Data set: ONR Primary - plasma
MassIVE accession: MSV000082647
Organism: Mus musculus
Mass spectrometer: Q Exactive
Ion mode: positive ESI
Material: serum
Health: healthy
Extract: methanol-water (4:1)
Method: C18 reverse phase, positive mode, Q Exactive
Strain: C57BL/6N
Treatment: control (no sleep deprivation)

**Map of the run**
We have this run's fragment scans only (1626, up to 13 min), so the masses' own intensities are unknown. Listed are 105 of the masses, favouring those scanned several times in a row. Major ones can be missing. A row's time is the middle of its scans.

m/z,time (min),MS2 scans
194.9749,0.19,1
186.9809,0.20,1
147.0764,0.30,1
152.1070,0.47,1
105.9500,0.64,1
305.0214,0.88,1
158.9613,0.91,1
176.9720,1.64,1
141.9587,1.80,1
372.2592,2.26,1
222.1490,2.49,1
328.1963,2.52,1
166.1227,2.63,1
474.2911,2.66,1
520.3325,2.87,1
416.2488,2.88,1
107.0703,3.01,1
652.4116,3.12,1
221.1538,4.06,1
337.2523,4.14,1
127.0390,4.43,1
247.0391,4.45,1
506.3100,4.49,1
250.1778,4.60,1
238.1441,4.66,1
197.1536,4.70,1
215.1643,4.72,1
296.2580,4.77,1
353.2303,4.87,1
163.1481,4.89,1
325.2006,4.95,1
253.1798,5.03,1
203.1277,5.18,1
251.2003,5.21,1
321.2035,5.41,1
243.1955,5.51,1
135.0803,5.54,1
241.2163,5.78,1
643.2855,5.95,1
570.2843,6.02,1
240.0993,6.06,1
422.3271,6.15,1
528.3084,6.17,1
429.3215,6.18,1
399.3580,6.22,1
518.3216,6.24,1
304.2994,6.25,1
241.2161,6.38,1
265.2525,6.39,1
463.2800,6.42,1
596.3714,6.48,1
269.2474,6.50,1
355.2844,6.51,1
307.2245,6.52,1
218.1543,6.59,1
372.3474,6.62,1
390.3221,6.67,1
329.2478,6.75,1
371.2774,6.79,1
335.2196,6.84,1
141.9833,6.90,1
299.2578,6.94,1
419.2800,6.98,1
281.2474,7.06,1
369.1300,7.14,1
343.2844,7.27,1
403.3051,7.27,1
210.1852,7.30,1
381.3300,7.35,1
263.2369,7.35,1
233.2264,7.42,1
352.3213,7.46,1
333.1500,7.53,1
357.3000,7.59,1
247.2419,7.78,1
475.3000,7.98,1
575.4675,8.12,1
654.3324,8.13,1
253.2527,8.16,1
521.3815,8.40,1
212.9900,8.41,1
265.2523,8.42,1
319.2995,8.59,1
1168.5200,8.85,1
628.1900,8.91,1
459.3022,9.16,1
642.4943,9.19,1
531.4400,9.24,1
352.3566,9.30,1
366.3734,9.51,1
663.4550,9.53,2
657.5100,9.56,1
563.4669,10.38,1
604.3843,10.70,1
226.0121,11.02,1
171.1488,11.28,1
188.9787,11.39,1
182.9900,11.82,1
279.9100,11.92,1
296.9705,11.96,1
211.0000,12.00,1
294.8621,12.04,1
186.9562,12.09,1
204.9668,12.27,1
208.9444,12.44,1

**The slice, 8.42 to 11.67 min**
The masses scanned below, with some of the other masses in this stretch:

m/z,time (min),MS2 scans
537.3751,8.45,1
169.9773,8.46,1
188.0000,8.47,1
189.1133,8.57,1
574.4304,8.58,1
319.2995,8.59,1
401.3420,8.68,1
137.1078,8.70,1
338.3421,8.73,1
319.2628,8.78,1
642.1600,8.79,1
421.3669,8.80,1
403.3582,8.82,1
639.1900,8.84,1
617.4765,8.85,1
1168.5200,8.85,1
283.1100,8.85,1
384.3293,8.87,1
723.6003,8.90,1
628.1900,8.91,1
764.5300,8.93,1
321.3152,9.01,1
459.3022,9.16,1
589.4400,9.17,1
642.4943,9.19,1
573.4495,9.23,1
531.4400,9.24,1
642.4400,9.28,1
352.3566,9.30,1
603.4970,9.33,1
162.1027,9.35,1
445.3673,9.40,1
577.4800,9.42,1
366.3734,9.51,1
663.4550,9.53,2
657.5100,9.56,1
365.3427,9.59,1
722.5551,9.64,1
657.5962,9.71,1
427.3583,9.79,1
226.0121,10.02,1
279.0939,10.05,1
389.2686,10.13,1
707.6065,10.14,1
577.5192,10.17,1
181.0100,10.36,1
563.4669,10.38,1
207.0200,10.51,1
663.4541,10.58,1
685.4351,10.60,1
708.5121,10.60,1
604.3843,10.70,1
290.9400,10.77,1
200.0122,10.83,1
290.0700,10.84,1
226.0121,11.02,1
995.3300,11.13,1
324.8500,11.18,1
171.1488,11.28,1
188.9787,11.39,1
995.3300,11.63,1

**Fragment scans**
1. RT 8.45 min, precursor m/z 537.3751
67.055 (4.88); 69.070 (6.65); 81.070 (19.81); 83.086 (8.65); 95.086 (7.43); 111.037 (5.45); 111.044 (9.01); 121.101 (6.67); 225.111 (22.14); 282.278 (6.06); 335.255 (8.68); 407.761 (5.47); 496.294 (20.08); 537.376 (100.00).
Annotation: Tentative composition C29H54NaO7+.
Assigned peaks: 67.055 = C5H7+; 69.070 = C5H9+; 81.070 = C6H9+; 83.086 = C6H11+; 95.086 = C7H11+; 111.044 = C6H7O2+; 121.101 = C9H13+; 225.111 = C10H18NaO4+; 335.255 = C19H36NaO3+; 537.376 = C29H54NaO7+ precursor

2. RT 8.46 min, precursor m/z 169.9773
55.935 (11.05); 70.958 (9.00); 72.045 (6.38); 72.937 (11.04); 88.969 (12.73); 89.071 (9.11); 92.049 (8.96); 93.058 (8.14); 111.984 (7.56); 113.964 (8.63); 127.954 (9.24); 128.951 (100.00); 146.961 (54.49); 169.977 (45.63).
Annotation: Reads as inorganic or metal-containing ion.

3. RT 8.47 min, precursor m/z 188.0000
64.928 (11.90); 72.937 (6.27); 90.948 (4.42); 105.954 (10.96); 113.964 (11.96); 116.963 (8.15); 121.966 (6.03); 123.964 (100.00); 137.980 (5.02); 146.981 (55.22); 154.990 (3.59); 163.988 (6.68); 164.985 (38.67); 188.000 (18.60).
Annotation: Reads as inorganic or metal-containing ion.

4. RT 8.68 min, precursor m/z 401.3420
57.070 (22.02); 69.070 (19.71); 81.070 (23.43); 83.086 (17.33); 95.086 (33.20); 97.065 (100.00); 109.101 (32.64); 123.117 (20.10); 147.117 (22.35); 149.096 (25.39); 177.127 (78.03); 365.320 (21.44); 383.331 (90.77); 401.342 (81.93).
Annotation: Tentative: 7-alpha-hydroxy-4-cholesten-3-one (C27H44O2, [M+H]+), CC(C)CCCC(C)C1CCC2C3C(O)CC4=CC(=O)CCC4(C)C3CCC12C, or a close isomer. Could also be 7alpha-Hydroxy-4-cholesten-3-one (CC(C)CCCC(C)C1CCC2C3C(O)C=C4CC(=O)CCC4(C)C3CCC12C). (Steroids and steroid derivatives).
Assigned peaks: 81.070 = C6H9+; 83.086 = C6H11+; 95.086 = C7H11+; 97.065 = C6H9O+; 109.101 = C8H13+; 123.117 = C9H15+; 149.096 = C10H13O+; 177.127 = C12H17O+; 365.320 = C27H41+ (2 H2O lost); 383.331 = C27H43O+ (H2O lost); 401.342 = C27H45O2+ precursor

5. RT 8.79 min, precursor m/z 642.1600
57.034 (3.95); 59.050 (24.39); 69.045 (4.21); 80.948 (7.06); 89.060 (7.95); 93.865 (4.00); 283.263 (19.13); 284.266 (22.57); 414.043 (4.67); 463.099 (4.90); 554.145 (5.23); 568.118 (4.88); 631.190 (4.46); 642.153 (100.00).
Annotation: Fragments with one fitting formula: 89.060 C4H9O2+, 69.045 C3H5N2+, 59.050 C3H7O+, 57.034 C3H5O+. Formula: undetermined. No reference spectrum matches.

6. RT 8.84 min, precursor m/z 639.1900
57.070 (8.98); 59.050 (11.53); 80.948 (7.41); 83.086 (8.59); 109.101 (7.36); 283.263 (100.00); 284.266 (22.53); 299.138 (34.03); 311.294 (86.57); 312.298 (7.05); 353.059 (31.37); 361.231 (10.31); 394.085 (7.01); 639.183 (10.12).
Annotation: Fragments with one fitting formula: 109.101 C8H13+, 83.086 C6H11+, 59.050 C3H7O+, 57.070 C4H9+. Formula: undetermined. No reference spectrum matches.

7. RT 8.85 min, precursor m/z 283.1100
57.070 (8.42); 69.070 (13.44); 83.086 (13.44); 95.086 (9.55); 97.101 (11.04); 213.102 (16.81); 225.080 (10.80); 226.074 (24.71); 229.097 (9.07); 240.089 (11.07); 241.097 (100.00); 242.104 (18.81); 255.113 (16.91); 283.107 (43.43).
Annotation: Fragments with one fitting formula: 97.101 C7H13+, 95.086 C7H11+, 83.086 C6H11+, 69.070 C5H9+, 57.070 C4H9+. Formula: undetermined. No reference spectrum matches.

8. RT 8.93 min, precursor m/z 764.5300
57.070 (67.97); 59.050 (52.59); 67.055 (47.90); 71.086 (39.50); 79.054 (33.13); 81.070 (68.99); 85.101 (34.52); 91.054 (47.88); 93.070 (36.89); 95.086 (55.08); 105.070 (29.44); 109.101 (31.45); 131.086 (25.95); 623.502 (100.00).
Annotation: Fragments with one fitting formula: 131.086 C10H11+, 109.101 C8H13+, 105.070 C8H9+, 95.086 C7H11+, 93.070 C7H9+, 91.054 C7H7+, 85.101 C6H13+, 81.070 C6H9+, 79.054 C6H7+, 71.086 C5H11+, 67.055 C5H7+, 59.050 C3H7O+, 57.070 C4H9+. Formula: undetermined. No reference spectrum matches.

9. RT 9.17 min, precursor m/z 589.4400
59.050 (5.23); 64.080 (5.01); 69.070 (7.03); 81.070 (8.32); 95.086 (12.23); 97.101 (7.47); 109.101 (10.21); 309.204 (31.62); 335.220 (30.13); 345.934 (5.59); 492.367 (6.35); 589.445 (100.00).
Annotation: Fragments with one fitting formula: 109.101 C8H13+, 97.101 C7H13+, 95.086 C7H11+, 81.070 C6H9+, 69.070 C5H9+, 59.050 C3H7O+. Formula: undetermined. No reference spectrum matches.

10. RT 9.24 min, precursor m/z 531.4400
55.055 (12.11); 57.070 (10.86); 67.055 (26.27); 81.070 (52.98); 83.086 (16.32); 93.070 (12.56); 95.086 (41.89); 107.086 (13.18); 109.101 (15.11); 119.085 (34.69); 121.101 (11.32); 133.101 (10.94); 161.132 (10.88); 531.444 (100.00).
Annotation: Tentative composition C34H59O4+.
Assigned peaks: 55.055 = C4H7+; 57.070 = C4H9+; 67.055 = C5H7+; 81.070 = C6H9+; 83.086 = C6H11+; 93.070 = C7H9+; 95.086 = C7H11+; 107.086 = C8H11+; 109.101 = C8H13+; 119.085 = C9H11+; 121.101 = C9H13+; 133.101 = C10H13+; 161.132 = C12H17+; 531.444 = C34H59O4+ precursor

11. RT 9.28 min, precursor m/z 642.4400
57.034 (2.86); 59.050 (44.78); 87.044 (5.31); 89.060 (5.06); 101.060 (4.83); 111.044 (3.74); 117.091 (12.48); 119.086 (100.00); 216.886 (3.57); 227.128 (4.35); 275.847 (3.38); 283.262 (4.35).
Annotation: Fragments with one fitting formula: 119.086 C9H11+, 117.091 C6H13O2+, 89.060 C4H9O2+, 87.044 C4H7O2+, 59.050 C3H7O+. Formula: undetermined. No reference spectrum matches.

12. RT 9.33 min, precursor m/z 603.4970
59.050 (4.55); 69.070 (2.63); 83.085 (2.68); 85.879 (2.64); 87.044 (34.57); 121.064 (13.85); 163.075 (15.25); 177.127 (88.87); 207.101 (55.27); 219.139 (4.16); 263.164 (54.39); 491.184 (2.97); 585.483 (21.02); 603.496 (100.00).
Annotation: C38H67O5+ fits the precursor's mass; [M+H]+ of C38H66O5. Structure not assigned.
Assigned peaks: 59.050 = C3H7O+; 87.044 = C4H7O2+; 121.064 = C8H9O+; 163.075 = C10H11O2+; 177.127 = C12H17O+; 207.101 = C12H15O3+; 219.139 = C14H19O2+; 263.164 = C16H23O3+; 603.496 = C38H67O5+ precursor

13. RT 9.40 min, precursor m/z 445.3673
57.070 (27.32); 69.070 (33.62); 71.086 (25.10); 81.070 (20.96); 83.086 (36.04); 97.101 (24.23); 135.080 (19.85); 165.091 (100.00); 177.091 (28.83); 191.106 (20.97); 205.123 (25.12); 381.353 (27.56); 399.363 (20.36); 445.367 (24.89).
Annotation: Composition C29H49O3+; not identified further. Likely class: Prenol lipids.
Assigned peaks: 57.070 = C4H9+; 69.070 = C5H9+; 71.086 = C5H11+; 81.070 = C6H9+; 83.086 = C6H11+; 97.101 = C7H13+; 135.080 = C9H11O+; 165.091 = C10H13O2+; 177.091 = C11H13O2+; 205.123 = C13H17O2+; 381.353 = C28H45+ (CH2O2 + H2O lost); 399.363 = C28H47O+ (CH2O2 lost); 445.367 = C29H49O3+ precursor

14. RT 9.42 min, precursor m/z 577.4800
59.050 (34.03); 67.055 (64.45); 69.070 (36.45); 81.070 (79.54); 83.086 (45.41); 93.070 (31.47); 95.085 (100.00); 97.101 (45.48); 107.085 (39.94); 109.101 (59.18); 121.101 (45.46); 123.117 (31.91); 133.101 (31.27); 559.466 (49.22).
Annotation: Tentative formulas, best first: C31H65N2O7+ 0.84; C34H66NaO5+ 0.15. Top candidate: [M+H]+ of C31H64N2O7. If C31H65N2O7+: peaks explained: 559.466 C31H63N2O6+, 133.101 C10H13+, 123.117 C9H15+, 121.101 C9H13+, 109.101 C8H13+, 107.085 C8H11+, 97.101 C7H13+, 95.085 C7H11+, 93.070 C7H9+, 83.086 C6H11+, 81.070 C6H9+, 69.070 C5H9+, 67.055 C5H7+, 59.050 C3H7O+. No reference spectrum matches.

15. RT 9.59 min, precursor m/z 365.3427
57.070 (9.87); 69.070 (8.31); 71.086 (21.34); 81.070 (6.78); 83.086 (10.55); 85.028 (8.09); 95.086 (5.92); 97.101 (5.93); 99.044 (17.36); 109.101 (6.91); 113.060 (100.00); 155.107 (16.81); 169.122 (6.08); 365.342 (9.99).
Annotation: Composition C24H45O2+; not identified further.
Assigned peaks: 57.070 = C4H9+; 69.070 = C5H9+; 71.086 = C5H11+; 81.070 = C6H9+; 83.086 = C6H11+; 85.028 = C4H5O2+; 95.086 = C7H11+; 97.101 = C7H13+; 99.044 = C5H7O2+; 109.101 = C8H13+; 113.060 = C6H9O2+; 155.107 = C9H15O2+; 169.122 = C10H17O2+ (C14H28 lost); 365.342 = C24H45O2+ precursor

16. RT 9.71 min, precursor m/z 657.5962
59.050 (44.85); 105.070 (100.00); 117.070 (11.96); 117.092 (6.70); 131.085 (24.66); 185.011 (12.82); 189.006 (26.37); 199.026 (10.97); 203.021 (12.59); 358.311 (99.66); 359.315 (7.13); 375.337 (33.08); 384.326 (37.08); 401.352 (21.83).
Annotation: Tentative composition C42H77N2O3+.
Assigned peaks: 59.050 = C3H7O+; 105.070 = C8H9+; 117.070 = C9H9+; 117.092 = C6H13O2+; 131.085 = C10H11+; 358.311 = C24H40NO+; 375.337 = C24H43N2O+; 384.326 = C26H42NO+; 401.352 = C26H45N2O+

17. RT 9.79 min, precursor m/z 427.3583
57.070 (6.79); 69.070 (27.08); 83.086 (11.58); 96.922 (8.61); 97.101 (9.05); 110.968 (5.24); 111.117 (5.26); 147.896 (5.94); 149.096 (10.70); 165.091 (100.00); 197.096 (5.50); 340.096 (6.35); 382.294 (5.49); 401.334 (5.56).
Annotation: Composition C29H47O2+; not identified further.
Structure candidates for C29H46O2 [M+H]+, most likely first: 0.41 CC(C)=CCCC(C)=CCCC(C)CCCC1(C)CCc2c(C)c(O)c(C)c(C)c2O1; 0.06 CC(C)=CCCC(C)=CCCC(C)=CCCC(C)CCc1c(C)c(O)c(C)c(C)c1O; 0.53 none of these
Assigned peaks: 57.070 = C4H9+; 69.070 = C5H9+; 83.086 = C6H11+; 97.101 = C7H13+; 111.117 = C8H15+; 149.096 = C10H13O+; 165.091 = C10H13O2+; 197.096 = C14H13O+

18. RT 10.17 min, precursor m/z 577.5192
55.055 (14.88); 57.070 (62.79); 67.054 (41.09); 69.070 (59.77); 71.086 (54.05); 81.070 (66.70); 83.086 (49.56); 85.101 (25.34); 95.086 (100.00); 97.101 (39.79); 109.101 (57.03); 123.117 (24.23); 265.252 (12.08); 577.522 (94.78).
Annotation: Composition C37H69O4+; not identified further. Likely class: Glycerolipids.
Assigned peaks: 55.055 = C4H7+; 57.070 = C4H9+; 67.054 = C5H7+; 69.070 = C5H9+; 71.086 = C5H11+; 81.070 = C6H9+; 83.086 = C6H11+; 85.101 = C6H13+; 95.086 = C7H11+; 97.101 = C7H13+; 109.101 = C8H13+; 123.117 = C9H15+; 265.252 = C18H33O+; 577.522 = C37H69O4+ precursor

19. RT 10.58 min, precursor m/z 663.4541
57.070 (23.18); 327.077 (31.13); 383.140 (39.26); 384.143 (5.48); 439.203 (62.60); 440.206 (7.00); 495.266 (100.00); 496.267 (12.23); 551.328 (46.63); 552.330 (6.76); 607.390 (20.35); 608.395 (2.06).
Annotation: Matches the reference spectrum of Tris(2,4-di-tert-butylphenyl)phosphate. Formula C42H63O4P, ion [M+H]+, structure c1c(C(C)(C)C)ccc(OP(=O)(Oc2ccc(C(C)(C)C)cc2C(C)(C)C)Oc2ccc(C(C)(C)C)cc2C(C)(C)C)c1C(C)(C)C. Class: Organic acids and derivatives / Organic phosphoric acids and derivatives.
Assigned peaks: 327.077 = C18H16O4P+; 383.140 = C22H24O4P+; 439.203 = C26H32O4P+; 495.266 = C30H40O4P+ (C12H24 lost); 551.328 = C34H48O4P+ (C8H16 lost); 607.390 = C38H56O4P+ (C4H8 lost)

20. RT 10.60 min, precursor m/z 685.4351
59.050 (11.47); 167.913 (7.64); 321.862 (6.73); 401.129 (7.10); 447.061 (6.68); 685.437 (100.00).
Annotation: Appears at about the same time as scan 19, and the two masses fit one molecule, C42H63O4P, as [M+H]+ there and [M+Na]+ here. So this ion is probably C42H63NaO4P+.

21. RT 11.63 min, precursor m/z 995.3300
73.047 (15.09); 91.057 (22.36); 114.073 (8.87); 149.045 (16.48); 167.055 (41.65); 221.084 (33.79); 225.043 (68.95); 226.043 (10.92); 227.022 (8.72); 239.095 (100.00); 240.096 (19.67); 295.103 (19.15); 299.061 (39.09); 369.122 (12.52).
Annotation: Reads as siloxane background ion.

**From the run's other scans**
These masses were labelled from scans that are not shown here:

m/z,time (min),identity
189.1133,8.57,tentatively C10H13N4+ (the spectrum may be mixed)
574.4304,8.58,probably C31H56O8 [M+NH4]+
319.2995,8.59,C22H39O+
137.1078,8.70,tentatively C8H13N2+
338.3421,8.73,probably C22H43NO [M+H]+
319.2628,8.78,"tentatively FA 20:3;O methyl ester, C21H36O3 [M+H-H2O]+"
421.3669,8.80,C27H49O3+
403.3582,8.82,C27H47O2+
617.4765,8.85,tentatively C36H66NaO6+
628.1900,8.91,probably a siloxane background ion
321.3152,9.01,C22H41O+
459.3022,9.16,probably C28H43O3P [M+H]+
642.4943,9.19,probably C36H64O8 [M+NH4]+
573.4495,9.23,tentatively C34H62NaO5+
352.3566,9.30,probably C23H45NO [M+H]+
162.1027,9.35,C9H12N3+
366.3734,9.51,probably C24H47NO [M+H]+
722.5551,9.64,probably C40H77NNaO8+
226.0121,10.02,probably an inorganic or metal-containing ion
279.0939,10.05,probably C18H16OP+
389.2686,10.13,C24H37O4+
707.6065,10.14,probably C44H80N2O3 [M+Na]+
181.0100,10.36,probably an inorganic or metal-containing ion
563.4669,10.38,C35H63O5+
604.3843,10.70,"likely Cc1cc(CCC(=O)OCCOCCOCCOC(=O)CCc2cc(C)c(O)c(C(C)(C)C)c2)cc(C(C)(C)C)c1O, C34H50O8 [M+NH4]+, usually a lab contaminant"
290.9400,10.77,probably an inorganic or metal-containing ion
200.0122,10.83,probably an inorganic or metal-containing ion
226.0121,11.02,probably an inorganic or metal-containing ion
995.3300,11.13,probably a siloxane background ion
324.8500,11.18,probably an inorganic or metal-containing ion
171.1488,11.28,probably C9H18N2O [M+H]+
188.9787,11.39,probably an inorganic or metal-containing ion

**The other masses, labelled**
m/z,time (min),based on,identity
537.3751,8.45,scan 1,tentatively C29H54NaO7+
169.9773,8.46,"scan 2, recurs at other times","probably an inorganic or metal-containing ion (perhaps background, or a peak's tail)"
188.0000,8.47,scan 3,probably an inorganic or metal-containing ion
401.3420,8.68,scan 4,"tentatively 7-alpha-hydroxy-4-cholesten-3-one or an isomer, C27H44O2 [M+H]+"
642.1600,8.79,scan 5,no label
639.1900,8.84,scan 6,no label
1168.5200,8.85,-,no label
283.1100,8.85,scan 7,no label
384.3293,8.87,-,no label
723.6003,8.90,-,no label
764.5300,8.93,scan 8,no label
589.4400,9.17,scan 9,no label
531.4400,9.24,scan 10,tentatively C34H59O4+
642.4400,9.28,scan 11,no label
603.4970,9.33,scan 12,probably C38H66O5 [M+H]+
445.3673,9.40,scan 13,C29H49O3+
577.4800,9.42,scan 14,no label
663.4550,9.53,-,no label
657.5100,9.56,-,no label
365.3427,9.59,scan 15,C24H45O2+
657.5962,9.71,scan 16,tentatively C42H77N2O3+
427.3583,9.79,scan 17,C29H47O2+
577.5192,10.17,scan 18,C37H69O4+
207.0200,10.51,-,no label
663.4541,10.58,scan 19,"putatively Tris(2,4-di-tert-butylphenyl)phosphate, C42H63O4P [M+H]+, usually a lab contaminant"
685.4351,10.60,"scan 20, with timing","probably [M+Na]+ of the molecule that gives 663.4541 (putatively Tris(2,4-di-tert-butylphenyl)phosphate), usually a lab contaminant"
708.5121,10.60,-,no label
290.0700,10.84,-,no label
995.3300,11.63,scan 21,probably a siloxane background ion

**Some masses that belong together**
- At 10.58 min, 2 masses probably come from one molecule, putatively Tris(2,4-di-tert-butylphenyl)phosphate (C42H63O4P), usually a lab contaminant: 663.4541 [M+H]+ and 685.4351 [M+Na]+.